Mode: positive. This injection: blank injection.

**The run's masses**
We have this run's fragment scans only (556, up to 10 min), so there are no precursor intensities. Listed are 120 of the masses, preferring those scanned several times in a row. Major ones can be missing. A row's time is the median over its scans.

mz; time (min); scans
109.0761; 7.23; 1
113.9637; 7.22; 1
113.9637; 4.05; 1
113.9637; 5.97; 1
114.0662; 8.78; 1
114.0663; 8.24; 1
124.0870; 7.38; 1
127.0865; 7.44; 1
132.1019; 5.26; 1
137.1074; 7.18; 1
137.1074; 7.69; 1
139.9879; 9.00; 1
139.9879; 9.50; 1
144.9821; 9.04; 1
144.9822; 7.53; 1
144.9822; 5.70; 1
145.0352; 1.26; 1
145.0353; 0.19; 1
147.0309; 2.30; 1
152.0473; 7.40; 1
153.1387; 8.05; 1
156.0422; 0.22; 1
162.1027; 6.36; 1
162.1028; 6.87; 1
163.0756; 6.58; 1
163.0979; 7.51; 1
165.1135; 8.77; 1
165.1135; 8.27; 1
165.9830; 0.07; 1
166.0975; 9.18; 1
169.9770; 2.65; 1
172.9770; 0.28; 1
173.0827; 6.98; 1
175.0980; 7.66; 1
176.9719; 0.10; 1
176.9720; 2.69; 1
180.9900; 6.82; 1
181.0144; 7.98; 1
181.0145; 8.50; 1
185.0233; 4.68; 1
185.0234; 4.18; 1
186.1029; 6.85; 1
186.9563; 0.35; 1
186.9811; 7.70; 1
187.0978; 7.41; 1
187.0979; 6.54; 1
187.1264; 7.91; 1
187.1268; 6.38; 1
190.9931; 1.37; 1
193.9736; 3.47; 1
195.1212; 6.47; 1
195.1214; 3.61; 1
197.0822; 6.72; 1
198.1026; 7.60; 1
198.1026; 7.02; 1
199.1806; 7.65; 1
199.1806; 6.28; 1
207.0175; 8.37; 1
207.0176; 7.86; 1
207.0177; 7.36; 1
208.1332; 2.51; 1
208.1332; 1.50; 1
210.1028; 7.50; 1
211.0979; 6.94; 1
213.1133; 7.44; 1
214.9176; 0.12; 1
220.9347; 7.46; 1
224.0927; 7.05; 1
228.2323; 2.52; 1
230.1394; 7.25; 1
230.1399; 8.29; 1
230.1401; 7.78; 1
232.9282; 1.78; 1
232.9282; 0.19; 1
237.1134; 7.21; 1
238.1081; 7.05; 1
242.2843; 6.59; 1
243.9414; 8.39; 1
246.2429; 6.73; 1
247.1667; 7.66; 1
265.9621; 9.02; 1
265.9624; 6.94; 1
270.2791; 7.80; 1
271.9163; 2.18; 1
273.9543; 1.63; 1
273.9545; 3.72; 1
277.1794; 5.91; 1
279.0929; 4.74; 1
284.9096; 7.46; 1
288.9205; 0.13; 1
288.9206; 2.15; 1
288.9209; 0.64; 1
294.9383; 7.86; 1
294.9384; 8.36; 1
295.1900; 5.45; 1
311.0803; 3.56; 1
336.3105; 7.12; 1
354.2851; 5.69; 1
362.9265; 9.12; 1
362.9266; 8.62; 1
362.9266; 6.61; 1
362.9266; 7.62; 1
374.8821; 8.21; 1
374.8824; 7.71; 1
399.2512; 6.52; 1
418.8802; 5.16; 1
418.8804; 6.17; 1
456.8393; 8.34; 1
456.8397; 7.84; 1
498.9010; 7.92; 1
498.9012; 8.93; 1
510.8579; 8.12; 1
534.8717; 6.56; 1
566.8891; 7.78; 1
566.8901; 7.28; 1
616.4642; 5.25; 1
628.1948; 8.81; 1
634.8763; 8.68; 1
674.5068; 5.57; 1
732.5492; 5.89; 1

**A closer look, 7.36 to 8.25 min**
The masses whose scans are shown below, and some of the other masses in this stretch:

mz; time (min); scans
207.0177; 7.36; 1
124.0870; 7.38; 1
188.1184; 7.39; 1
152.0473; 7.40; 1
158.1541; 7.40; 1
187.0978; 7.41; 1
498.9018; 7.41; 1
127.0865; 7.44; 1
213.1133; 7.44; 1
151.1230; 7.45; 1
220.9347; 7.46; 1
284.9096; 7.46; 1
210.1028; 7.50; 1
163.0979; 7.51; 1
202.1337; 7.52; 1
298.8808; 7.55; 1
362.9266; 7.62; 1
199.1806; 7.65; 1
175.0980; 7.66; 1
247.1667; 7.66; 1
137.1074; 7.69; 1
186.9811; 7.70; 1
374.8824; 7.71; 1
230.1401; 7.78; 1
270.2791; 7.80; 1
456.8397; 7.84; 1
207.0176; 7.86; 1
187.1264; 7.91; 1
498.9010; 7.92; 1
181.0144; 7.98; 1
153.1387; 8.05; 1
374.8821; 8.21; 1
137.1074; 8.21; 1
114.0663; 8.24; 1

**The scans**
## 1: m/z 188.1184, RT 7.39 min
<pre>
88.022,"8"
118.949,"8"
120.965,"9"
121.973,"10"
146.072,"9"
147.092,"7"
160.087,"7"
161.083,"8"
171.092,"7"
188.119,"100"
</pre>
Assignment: Best ion formula, uncertain: C11H14N3+. This spectrum alone may not be enough to confirm it.

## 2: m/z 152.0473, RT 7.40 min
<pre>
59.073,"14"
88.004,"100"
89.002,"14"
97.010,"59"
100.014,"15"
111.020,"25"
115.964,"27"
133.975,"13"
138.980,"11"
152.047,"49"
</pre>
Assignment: Best ion formula, uncertain: C6H11KNO+. This ion alone may not settle the call. Some main peaks are unassigned, so the spectrum may be mixed.

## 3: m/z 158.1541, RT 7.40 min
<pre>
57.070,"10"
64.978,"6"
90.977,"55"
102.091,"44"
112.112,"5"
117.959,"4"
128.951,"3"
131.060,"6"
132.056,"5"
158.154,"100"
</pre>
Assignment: Likely formula C9H19NO ([M+H]+, ion C9H20NO+).

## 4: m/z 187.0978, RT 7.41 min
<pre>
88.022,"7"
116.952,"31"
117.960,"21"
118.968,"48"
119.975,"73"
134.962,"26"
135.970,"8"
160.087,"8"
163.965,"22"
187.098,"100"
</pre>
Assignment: Reads as inorganic or metal-containing ion.

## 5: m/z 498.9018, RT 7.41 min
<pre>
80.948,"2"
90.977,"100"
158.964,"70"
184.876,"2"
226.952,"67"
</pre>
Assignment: Reads as salt cluster ion.

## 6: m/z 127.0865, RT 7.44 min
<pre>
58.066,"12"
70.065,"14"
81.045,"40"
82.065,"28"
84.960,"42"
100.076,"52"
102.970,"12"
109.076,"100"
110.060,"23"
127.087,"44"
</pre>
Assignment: Likely formula C6H10N2O ([M+H]+, ion C6H11N2O+).
Assigned peaks: 127.087: C6H11N2O+ precursor; 110.060: C6H8NO+ (NH3 lost); 109.076: C6H9N2+ (H2O lost); 100.076: C5H10NO+ (HCN lost); 82.065: C5H8N+ (CH3NO lost); 81.045: C4H5N2+ (C2H6O lost); 70.065: C4H8N+ (C2H3NO lost); 58.066: C3H8N+ (C3H3NO lost)

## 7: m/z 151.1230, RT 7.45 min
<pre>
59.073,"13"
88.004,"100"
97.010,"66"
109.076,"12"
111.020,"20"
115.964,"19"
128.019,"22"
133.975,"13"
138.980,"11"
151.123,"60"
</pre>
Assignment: Best ion formula, uncertain: C9H15N2+. This spectrum alone may not be enough to confirm it. Some main peaks are unassigned, so the spectrum may be mixed.

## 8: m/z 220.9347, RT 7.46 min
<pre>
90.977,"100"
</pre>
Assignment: Reads as inorganic or metal-containing ion.

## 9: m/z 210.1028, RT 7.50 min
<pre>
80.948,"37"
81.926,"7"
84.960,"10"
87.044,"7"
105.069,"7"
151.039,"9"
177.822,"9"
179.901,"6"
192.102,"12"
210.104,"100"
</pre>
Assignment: Unassigned.

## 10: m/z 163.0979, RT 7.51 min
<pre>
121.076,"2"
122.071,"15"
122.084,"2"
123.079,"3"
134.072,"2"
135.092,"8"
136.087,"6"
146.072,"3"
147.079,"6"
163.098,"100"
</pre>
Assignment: Composition C8H11N4+; not identified further.
Assigned peaks: 163.098: C8H11N4+ precursor; 147.079: C8H9N3+•; 146.072: C8H8N3+ (NH3 lost); 136.087: C7H10N3+ (HCN lost); 134.072: C7H8N3+ (CH3N lost); 123.079: C6H9N3+•; 122.084: C7H10N2+•; 122.071: C6H8N3+ (C2H3N lost); 121.076: C7H9N2+ (CH2N2 lost)

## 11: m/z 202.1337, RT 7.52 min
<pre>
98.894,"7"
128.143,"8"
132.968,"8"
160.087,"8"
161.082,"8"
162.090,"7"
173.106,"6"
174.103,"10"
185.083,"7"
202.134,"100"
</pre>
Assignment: Likely formula C12H15N3 ([M+H]+, ion C12H16N3+).

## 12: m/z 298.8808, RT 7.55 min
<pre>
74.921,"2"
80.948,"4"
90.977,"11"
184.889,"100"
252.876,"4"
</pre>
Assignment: Reads as inorganic or metal-containing ion.

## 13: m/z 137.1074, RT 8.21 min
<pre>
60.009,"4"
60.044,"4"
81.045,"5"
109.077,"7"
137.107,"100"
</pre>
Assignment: Likely formula C8H12N2 ([M+H]+, ion C8H13N2+).
Assigned peaks: 137.107: C8H13N2+ precursor; 109.077: C6H9N2+ (C2H4 lost); 81.045: C4H5N2+ (C4H8 lost)
Candidates, with the chance of each: 2-ethyl-3,5-dimethylpyrazine, CCc1ncc(C)nc1C as [M+H]+ (0.35); 1-ethyl-6,7-dihydro-5H-pyrrolo[1,2-a]imidazol-4-ium, CCn1cc[n+]2c1CCC2 as [M]+ (0.04); other (0.61)

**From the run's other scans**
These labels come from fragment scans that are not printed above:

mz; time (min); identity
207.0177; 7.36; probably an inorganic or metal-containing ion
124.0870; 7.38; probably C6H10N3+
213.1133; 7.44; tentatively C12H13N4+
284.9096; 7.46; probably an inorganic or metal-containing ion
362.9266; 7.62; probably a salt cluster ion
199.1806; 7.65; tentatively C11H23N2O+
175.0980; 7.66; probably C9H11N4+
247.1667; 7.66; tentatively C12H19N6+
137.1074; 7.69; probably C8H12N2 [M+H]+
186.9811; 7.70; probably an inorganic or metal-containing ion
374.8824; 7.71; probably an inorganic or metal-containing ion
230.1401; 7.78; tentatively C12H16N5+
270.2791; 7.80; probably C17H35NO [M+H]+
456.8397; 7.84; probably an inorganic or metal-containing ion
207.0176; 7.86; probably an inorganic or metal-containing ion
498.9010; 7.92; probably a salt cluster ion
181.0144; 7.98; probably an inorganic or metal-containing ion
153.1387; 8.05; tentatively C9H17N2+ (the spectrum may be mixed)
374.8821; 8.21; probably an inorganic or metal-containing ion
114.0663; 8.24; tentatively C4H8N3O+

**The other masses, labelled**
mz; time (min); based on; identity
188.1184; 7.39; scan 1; tentatively C11H14N3+
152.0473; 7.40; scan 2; tentatively C6H11KNO+ (the spectrum may be mixed)
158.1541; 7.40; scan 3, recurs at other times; probably C9H19NO [M+H]+ (perhaps background, or a peak's tail)
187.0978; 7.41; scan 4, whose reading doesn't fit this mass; unlabelled
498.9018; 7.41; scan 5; probably a salt cluster ion
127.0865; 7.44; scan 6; probably C6H10N2O [M+H]+
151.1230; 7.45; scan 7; tentatively C9H15N2+ (the spectrum may be mixed)
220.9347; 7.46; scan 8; probably an inorganic or metal-containing ion
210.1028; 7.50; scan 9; unlabelled
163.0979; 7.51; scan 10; C8H11N4+
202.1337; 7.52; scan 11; probably C12H15N3 [M+H]+
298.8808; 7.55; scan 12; probably an inorganic or metal-containing ion
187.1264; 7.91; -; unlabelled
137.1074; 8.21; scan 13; probably C8H12N2 [M+H]+